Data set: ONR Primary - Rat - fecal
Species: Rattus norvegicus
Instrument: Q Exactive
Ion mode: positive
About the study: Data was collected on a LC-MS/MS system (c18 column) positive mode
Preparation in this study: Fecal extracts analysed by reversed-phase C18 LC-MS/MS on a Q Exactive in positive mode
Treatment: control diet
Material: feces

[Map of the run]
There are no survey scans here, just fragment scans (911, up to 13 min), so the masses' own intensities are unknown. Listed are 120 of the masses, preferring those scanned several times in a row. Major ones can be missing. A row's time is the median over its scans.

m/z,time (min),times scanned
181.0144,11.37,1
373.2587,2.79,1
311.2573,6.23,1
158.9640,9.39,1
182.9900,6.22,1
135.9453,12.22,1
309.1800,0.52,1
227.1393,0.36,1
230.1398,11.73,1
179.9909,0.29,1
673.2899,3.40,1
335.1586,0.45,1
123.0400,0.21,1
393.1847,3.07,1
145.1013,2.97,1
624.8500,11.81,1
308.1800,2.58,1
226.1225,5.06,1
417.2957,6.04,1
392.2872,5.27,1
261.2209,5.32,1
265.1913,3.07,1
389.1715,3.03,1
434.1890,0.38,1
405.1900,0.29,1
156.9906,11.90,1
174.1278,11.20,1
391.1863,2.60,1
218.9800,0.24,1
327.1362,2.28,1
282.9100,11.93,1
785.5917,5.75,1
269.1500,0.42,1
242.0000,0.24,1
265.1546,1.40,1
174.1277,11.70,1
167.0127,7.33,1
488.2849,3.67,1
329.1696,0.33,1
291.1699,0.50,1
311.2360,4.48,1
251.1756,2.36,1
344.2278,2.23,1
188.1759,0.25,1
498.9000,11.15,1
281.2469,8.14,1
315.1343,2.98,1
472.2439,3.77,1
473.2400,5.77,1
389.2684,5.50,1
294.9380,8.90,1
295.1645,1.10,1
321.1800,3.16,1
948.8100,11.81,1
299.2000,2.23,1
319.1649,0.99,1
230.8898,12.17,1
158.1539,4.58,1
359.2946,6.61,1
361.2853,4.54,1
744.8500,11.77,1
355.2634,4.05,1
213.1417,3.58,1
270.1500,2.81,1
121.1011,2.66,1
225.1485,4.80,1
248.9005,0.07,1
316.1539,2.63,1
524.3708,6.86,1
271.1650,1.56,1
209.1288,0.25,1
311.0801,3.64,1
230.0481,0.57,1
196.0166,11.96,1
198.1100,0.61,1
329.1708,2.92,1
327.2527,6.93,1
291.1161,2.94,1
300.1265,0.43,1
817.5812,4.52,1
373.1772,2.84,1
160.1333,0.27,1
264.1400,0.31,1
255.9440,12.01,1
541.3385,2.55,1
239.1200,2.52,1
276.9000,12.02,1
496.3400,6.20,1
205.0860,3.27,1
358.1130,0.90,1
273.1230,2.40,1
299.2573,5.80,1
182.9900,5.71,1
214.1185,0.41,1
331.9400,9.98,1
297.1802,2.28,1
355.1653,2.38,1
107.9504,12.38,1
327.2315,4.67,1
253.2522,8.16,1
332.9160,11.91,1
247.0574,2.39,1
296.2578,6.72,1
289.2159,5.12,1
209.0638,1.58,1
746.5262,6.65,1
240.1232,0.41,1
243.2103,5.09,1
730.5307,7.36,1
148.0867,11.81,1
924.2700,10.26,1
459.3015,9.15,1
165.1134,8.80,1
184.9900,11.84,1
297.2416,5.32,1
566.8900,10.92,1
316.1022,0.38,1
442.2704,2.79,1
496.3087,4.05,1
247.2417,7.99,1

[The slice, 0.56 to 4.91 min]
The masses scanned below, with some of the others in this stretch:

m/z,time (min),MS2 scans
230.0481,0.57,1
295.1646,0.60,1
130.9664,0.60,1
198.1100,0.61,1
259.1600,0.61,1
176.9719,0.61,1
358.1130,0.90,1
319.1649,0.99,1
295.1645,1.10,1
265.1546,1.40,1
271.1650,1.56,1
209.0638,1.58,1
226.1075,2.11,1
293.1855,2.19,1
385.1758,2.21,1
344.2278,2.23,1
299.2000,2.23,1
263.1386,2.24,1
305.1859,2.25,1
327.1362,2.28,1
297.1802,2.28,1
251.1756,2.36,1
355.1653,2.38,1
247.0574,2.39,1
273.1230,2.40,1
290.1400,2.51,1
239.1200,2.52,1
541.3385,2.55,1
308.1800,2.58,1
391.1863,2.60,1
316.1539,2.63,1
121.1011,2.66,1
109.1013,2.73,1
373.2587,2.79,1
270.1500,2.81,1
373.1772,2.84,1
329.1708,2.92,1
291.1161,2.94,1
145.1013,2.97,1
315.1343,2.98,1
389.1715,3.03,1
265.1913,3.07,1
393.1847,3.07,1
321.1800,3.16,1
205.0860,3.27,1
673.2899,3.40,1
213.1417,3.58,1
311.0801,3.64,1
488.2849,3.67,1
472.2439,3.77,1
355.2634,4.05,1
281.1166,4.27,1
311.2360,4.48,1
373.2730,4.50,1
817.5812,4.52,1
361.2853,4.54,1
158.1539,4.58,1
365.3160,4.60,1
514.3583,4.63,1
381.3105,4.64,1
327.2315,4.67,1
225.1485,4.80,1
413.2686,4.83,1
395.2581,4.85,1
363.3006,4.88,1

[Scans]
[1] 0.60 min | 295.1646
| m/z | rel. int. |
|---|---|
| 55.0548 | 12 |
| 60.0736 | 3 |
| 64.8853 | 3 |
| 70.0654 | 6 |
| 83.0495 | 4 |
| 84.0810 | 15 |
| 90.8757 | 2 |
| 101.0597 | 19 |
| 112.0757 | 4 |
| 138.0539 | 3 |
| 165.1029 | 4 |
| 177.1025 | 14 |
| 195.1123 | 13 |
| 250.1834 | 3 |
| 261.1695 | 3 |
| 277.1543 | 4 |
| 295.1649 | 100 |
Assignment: Ion formula probably C15H23N2O4+. A better scan would help confirm this.
Fragment ions:
- 55.0548: C4H7+
- 70.0654: C4H8N+
- 83.0495: C5H7O+
- 84.0810: C5H10N+
- 101.0597: C5H9O2+
- 112.0757: C6H10NO+
- 165.1029: C9H13N2O+
- 177.1025: C10H13N2O+
- 195.1123: C10H15N2O2+
- 277.1543: C15H21N2O3+
- 295.1649: C15H23N2O4+ (precursor)

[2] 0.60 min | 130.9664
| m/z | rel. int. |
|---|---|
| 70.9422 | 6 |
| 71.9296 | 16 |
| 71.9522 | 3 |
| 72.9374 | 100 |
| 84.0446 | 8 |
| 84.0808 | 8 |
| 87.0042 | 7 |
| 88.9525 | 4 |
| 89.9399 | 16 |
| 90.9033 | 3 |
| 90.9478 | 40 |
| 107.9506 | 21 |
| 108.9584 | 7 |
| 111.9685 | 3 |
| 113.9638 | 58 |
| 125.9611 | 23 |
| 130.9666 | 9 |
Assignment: Reads as inorganic or metal-containing ion.

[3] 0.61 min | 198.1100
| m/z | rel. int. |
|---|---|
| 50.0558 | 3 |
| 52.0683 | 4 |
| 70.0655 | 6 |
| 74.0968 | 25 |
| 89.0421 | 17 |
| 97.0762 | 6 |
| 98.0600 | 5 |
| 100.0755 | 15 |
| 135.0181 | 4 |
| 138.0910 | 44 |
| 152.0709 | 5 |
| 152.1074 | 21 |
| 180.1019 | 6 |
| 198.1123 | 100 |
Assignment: Ion C10H16NO3+, likely [M+H]+ of C10H15NO3; structure open.
Fragment ions:
- 70.0655: C4H8N+
- 74.0968: C4H12N+
- 98.0600: C5H8NO+
- 100.0755: C5H10NO+
- 138.0910: C8H12NO+
- 152.0709: C8H10NO2+
- 152.1074: C9H14NO+
- 180.1019: C10H14NO2+
- 198.1123: C10H16NO3+ (precursor)

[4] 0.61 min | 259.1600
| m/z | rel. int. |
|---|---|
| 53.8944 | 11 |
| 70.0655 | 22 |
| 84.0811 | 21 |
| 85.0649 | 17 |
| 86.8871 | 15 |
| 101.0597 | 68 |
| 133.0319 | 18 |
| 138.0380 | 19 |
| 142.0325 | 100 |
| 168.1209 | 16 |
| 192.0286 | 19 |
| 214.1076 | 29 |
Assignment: Low-mass fragments fit 84.0811 C5H10N+, 70.0655 C4H8N+. Commonly read as 84.0811 (lysine or pipecolate immonium), 70.0655 (proline immonium), though other structures fit.

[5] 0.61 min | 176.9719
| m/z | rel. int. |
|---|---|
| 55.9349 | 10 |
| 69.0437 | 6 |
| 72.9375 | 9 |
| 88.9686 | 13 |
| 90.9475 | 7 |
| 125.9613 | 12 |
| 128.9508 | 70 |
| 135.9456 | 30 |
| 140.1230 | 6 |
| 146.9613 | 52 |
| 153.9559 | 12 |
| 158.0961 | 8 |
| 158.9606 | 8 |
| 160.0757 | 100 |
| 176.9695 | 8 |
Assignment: Likely iron adduct ion: FeC3H7NO4+.

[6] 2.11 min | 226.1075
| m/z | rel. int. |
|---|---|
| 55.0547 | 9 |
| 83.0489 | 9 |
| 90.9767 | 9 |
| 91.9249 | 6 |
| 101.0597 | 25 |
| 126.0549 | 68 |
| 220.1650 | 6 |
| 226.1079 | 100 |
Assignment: Ion formula probably C11H16NO4+.
Structure candidates for C11H15NO4 [M+H]+, most likely first:
- 5-(3-hydroxy-2-methyl-4-oxo-1-pyridinyl)pentanoic acid, Cc1c(O)c(=O)ccn1CCCCC(=O)O 35%
- something else 65%
Fragment ions:
- 55.0547: C4H7+
- 83.0489: C5H7O+
- 101.0597: C5H9O2+
- 126.0549: C6H8NO2+
- 226.1079: C11H16NO4+ (precursor)

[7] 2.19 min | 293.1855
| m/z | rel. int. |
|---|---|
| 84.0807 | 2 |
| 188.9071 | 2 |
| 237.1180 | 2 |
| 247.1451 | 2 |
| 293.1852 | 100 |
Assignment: Ion C16H25N2O3+, likely [M+H]+ of C16H24N2O3; structure open.
Structure candidates for C16H24N2O3 [M+H]+, most likely first:
- Carteolol, CC(C)(C)NCC(O)COc1cccc2c1CCC(=O)N2 41%
- something else 59%
Fragment ions:
- 84.0807: C5H10N+
- 247.1451: C14H19N2O2+
- 293.1852: C16H25N2O3+ (precursor)

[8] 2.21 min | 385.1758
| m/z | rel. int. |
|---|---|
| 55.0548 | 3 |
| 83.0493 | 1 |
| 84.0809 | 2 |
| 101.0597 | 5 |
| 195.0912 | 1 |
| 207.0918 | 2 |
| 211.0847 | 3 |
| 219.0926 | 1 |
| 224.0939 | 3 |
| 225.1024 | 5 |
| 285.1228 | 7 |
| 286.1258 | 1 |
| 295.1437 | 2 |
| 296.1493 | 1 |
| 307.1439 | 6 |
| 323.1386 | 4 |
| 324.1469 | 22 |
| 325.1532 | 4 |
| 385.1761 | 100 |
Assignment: Ranked ion formulas (unconfirmed): C21H25N2O5+, score 0.78. If right, neutral C21H24N2O5, [M+H]+. If C21H25N2O5+: assigned ions: 323.1386 C19H19N2O3+, 307.1439 C19H19N2O2+, 295.1437 C18H19N2O2+, 285.1228 C16H17N2O3+, 225.1024 C14H13N2O+, 207.0918 C14H11N2+, 101.0597 C5H9O2+, 84.0809 C5H10N+, 55.0548 C4H7+.

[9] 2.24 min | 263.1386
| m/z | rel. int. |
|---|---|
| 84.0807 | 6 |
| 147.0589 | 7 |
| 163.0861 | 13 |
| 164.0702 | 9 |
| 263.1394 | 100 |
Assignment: Ion C14H19N2O3+, likely [M+H]+ of C14H18N2O3; structure open.
Fragment ions:
- 84.0807: C5H10N+
- 163.0861: C9H11N2O+
- 164.0702: C9H10NO2+
- 263.1394: C14H19N2O3+ (precursor)

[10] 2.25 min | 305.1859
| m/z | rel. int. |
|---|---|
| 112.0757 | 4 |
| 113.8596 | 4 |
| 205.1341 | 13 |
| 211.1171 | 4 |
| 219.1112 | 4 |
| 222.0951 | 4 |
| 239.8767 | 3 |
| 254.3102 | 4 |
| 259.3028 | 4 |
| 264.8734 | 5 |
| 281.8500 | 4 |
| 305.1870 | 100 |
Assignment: Ion formula probably C17H25N2O3+.

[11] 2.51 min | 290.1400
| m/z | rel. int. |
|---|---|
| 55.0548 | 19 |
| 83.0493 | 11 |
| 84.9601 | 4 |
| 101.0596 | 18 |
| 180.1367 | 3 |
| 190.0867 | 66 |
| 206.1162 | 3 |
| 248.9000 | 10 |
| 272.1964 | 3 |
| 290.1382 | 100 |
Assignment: Ion formula probably C16H20NO4+.
Fragment ions:
- 55.0548: C4H7+
- 83.0493: C5H7O+
- 101.0596: C5H9O2+
- 190.0867: C11H12NO2+
- 290.1382: C16H20NO4+ (precursor)

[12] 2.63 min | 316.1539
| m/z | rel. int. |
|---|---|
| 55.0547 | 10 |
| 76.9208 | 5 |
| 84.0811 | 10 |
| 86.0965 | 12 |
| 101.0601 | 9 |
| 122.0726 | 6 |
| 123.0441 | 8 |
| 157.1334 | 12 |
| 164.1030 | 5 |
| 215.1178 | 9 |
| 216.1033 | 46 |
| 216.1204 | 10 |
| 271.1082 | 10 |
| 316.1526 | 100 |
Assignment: Ion formula probably C18H22NO4+.
Fragment ions:
- 55.0547: C4H7+
- 84.0811: C5H10N+
- 86.0965: C5H12N+
- 101.0601: C5H9O2+
- 122.0726: C8H10O+•
- 123.0441: C7H7O2+
- 216.1033: C13H14NO2+
- 316.1526: C18H22NO4+ (precursor)

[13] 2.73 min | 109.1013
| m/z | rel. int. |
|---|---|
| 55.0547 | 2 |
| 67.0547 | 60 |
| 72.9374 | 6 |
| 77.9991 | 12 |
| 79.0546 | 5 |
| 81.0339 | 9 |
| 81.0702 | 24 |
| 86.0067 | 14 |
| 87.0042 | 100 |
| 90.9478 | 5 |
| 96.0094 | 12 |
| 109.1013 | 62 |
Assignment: The ion is C8H13+.

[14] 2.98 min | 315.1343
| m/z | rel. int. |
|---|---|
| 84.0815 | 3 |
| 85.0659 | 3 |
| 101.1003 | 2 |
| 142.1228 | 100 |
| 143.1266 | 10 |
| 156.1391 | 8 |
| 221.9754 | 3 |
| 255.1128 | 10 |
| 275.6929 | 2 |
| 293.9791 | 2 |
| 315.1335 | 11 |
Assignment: The ion is C17H19N2O4+. A better scan would help confirm this.

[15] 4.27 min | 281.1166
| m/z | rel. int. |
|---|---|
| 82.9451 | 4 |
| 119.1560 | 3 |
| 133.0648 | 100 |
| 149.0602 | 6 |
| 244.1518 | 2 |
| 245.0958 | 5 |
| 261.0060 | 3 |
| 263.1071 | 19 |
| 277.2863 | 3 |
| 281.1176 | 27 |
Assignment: The ion is C18H17O3+.
Fragment ions:
- 133.0648: C9H9O+
- 149.0602: C9H9O2+
- 245.0958: C18H13O+
- 263.1071: C18H15O2+
- 281.1176: C18H17O3+ (precursor)

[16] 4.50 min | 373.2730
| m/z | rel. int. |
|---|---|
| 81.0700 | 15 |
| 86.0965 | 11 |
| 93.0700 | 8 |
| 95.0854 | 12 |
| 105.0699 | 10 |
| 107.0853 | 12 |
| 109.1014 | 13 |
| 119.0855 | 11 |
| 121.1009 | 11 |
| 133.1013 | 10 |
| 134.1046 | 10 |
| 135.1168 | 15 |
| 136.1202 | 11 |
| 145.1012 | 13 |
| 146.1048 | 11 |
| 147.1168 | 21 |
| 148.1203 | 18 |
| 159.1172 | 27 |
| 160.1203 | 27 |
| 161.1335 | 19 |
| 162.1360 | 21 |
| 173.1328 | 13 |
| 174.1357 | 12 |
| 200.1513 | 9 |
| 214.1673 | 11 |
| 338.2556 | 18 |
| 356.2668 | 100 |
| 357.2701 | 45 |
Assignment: Low-mass fragments fit 173.1328 C13H17+, 161.1335 C12H17+, 159.1172 C12H15+, 147.1168 C11H15+, 145.1012 C11H13+, 135.1168 C10H15+, 133.1013 C10H13+, 121.1009 C9H13+, 119.0855 C9H11+, 109.1014 C8H13+, 107.0853 C8H11+, 105.0699 C8H9+, 95.0854 C7H11+, 93.0700 C7H9+, 86.0965 C5H12N+, 81.0700 C6H9+.

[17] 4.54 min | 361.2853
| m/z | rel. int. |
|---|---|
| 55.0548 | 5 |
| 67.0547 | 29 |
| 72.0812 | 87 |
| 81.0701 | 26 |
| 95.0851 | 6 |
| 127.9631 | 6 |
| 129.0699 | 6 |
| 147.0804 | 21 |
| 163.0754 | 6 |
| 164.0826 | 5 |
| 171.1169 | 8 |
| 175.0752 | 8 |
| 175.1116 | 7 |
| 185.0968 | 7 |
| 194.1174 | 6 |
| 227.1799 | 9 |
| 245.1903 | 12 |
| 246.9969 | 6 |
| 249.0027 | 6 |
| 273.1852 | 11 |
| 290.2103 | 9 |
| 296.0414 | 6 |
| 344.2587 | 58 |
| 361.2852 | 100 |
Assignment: The ion is C22H37N2O2+.
Fragment ions:
- 55.0548: C4H7+
- 67.0547: C5H7+
- 72.0812: C4H10N+
- 81.0701: C6H9+
- 95.0851: C7H11+
- 129.0699: C10H9+
- 147.0804: C10H11O+
- 163.0754: C10H11O2+
- 171.1169: C13H15+
- 175.0752: C11H11O2+
- 175.1116: C12H15O+
- 185.0968: C13H13O+
- 194.1174: C11H16NO2+
- 227.1799: C17H23+
- 245.1903: C17H25O+
- 273.1852: C18H25O2+
- 290.2103: C18H28NO2+
- 344.2587: C22H34NO2+
- 361.2852: C22H37N2O2+ (precursor)

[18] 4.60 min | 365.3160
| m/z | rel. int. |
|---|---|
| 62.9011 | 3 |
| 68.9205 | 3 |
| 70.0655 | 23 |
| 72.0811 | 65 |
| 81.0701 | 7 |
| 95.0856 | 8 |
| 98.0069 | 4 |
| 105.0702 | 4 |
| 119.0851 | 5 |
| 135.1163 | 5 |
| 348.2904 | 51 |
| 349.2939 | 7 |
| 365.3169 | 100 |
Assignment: The ion is C22H41N2O2+.
Fragment ions:
- 70.0655: C4H8N+
- 72.0811: C4H10N+
- 81.0701: C6H9+
- 95.0856: C7H11+
- 105.0702: C8H9+
- 119.0851: C9H11+
- 135.1163: C10H15+
- 348.2904: C22H38NO2+
- 365.3169: C22H41N2O2+ (precursor)

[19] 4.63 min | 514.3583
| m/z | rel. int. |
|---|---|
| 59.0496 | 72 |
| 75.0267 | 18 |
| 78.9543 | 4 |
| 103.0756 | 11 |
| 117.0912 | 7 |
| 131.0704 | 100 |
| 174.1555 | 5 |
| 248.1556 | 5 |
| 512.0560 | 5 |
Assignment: Ion C24H52NO10+, likely [M+NH4]+ of C24H48O10; structure open.
Structure candidates for C24H48O10 [M+NH4]+, most likely first:
- CC(O)COC(C)COC(C)COC(C)COC(C)COC(C)COC(C)COC(C)C(=O)O (in silico) 16%
- CC(O)COC(C)COC(C)COC(C)C(=O)OC(C)COC(C)COC(C)COC(C)CO 8%
- CC(O)COC(C)COC(C)COC(C)COC(C)COC(C)COC(C)COCCC(=O)O 4%
- something else 72%
Fragment ions:
- 59.0496: C3H7O+
- 103.0756: C5H11O2+
- 117.0912: C6H13O2+
- 131.0704: C6H11O3+

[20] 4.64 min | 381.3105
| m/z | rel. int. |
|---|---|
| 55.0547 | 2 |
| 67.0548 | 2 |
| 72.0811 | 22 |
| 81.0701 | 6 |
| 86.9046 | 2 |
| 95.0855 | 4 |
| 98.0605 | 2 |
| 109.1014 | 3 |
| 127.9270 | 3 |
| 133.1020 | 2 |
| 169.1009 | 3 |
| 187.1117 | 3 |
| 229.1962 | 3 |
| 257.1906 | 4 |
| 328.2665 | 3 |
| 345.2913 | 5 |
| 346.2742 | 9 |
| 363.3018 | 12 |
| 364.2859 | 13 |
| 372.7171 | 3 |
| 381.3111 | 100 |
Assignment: Ion formula probably C22H41N2O3+.
Fragment ions:
- 55.0547: C4H7+
- 67.0548: C5H7+
- 72.0811: C4H10N+
- 81.0701: C6H9+
- 95.0855: C7H11+
- 98.0605: C5H8NO+
- 109.1014: C8H13+
- 133.1020: C10H13+
- 169.1009: C13H13+
- 187.1117: C13H15O+
- 345.2913: C22H37N2O+
- 346.2742: C22H36NO2+
- 363.3018: C22H39N2O2+
- 364.2859: C22H38NO3+
- 381.3111: C22H41N2O3+ (precursor)

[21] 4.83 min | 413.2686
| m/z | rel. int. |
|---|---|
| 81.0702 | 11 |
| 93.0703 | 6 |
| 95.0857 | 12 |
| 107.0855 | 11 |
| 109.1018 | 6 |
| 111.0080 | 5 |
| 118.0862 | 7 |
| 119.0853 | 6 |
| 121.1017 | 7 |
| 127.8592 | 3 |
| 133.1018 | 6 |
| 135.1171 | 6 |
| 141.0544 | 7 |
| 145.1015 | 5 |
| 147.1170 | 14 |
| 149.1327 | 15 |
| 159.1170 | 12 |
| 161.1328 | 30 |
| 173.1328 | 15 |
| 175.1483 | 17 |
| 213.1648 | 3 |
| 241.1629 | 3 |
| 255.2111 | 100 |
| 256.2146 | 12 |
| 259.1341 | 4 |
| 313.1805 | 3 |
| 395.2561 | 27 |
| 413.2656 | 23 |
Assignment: The ion is C26H37O4+.
Fragment ions:
- 81.0702: C6H9+
- 93.0703: C7H9+
- 95.0857: C7H11+
- 107.0855: C8H11+
- 109.1018: C8H13+
- 111.0080: C5H3O3+
- 119.0853: C9H11+
- 121.1017: C9H13+
- 133.1018: C10H13+
- 135.1171: C10H15+
- 141.0544: C7H9O3+
- 145.1015: C11H13+
- 147.1170: C11H15+
- 149.1327: C11H17+
- 159.1170: C12H15+
- 161.1328: C12H17+
- 173.1328: C13H17+
- 175.1483: C13H19+
- 255.2111: C19H27+
- 259.1341: C16H19O3+
- 395.2561: C26H35O3+
- 413.2656: C26H37O4+ (precursor)

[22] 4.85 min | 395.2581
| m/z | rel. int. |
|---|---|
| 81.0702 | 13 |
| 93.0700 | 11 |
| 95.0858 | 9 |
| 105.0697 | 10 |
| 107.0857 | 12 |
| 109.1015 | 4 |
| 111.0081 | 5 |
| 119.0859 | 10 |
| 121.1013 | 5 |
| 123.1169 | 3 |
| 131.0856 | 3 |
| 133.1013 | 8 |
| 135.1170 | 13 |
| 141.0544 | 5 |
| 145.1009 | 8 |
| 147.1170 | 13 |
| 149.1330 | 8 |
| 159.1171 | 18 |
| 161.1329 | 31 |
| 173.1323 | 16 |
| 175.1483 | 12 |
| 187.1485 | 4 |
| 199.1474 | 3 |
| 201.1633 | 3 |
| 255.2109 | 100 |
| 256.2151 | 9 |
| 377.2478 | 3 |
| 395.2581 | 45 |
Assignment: Formula only (level 4): ion C26H35O3+; adduct uncertain.
Fragment ions:
- 81.0702: C6H9+
- 93.0700: C7H9+
- 95.0858: C7H11+
- 105.0697: C8H9+
- 107.0857: C8H11+
- 111.0081: C5H3O3+
- 119.0859: C9H11+
- 121.1013: C9H13+
- 133.1013: C10H13+
- 135.1170: C10H15+
- 141.0544: C7H9O3+
- 145.1009: C11H13+
- 147.1170: C11H15+
- 149.1330: C11H17+
- 159.1171: C12H15+
- 161.1329: C12H17+
- 173.1323: C13H17+
- 175.1483: C13H19+
- 255.2109: C19H27+
- 395.2581: C26H35O3+ (precursor)

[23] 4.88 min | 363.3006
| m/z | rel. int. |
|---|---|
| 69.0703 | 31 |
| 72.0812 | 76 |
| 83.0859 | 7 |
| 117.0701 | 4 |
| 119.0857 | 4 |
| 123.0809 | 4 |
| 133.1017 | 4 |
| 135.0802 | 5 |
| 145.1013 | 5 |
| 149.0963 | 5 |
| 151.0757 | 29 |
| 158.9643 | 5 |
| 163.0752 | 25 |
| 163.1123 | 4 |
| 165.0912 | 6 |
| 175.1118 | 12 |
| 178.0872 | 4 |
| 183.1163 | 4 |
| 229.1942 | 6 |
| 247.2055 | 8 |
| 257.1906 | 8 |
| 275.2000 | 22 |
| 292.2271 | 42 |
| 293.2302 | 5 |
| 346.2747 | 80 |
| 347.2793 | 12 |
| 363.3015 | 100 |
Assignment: Ion C22H39N2O2+, likely [M+H]+ of C22H38N2O2; structure open.
Fragment ions:
- 69.0703: C5H9+
- 72.0812: C4H10N+
- 83.0859: C6H11+
- 117.0701: C9H9+
- 119.0857: C9H11+
- 123.0809: C8H11O+
- 133.1017: C10H13+
- 135.0802: C9H11O+
- 145.1013: C11H13+
- 149.0963: C10H13O+
- 151.0757: C9H11O2+
- 163.0752: C10H11O2+
- 163.1123: C11H15O+
- 165.0912: C10H13O2+
- 175.1118: C12H15O+
- 178.0872: C10H12NO2+
- 183.1163: C14H15+
- 229.1942: C17H25+
- 247.2055: C17H27O+
- 275.2000: C18H27O2+
- 292.2271: C18H30NO2+
- 346.2747: C22H36NO2+
- 363.3015: C22H39N2O2+ (precursor)

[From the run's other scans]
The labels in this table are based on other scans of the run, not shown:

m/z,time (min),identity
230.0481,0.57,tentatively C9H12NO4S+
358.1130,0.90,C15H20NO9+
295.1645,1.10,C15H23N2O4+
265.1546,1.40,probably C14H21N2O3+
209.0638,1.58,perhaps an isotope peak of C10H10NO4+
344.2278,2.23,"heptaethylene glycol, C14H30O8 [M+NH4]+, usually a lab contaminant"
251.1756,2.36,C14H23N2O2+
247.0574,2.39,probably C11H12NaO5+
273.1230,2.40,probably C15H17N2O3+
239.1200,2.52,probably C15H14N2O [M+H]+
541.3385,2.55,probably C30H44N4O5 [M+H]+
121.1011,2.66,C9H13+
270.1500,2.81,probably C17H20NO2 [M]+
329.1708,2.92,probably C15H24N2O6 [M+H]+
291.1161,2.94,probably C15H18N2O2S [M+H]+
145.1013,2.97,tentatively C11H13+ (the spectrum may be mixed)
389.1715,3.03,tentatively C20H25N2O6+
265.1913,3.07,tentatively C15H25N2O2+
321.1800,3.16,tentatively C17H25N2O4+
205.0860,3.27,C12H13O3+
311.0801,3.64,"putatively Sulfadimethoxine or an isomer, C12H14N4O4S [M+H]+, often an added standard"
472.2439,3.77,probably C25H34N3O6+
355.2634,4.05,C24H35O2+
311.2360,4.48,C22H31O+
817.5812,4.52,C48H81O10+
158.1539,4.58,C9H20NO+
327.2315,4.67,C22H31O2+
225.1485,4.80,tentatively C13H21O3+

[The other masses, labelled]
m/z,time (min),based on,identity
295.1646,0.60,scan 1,tentatively C15H23N2O4+
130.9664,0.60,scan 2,probably an inorganic or metal-containing ion
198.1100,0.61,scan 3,probably C10H15NO3 [M+H]+
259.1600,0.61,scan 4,unknown
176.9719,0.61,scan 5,probably an iron adduct ion
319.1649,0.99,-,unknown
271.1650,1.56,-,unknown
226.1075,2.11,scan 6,tentatively C11H16NO4+
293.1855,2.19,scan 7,probably C16H24N2O3 [M+H]+
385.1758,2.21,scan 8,unknown
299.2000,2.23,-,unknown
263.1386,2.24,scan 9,probably C14H18N2O3 [M+H]+
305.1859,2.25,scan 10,tentatively C17H25N2O3+
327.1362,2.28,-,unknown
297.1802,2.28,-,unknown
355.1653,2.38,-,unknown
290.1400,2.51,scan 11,tentatively C16H20NO4+
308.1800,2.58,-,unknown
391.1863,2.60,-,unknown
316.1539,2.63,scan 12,tentatively C18H22NO4+
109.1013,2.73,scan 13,probably C8H13+
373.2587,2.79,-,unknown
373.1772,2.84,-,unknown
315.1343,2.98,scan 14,probably C17H19N2O4+
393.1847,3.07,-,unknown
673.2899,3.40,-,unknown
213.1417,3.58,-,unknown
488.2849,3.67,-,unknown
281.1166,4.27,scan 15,C18H17O3+
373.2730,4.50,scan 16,unknown
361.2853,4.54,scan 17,C22H37N2O2+
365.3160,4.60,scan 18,C22H41N2O2+
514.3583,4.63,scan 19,probably C24H48O10 [M+NH4]+
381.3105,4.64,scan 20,tentatively C22H41N2O3+
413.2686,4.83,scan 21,C26H37O4+
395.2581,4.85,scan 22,C26H35O3+
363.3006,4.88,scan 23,probably C22H38N2O2 [M+H]+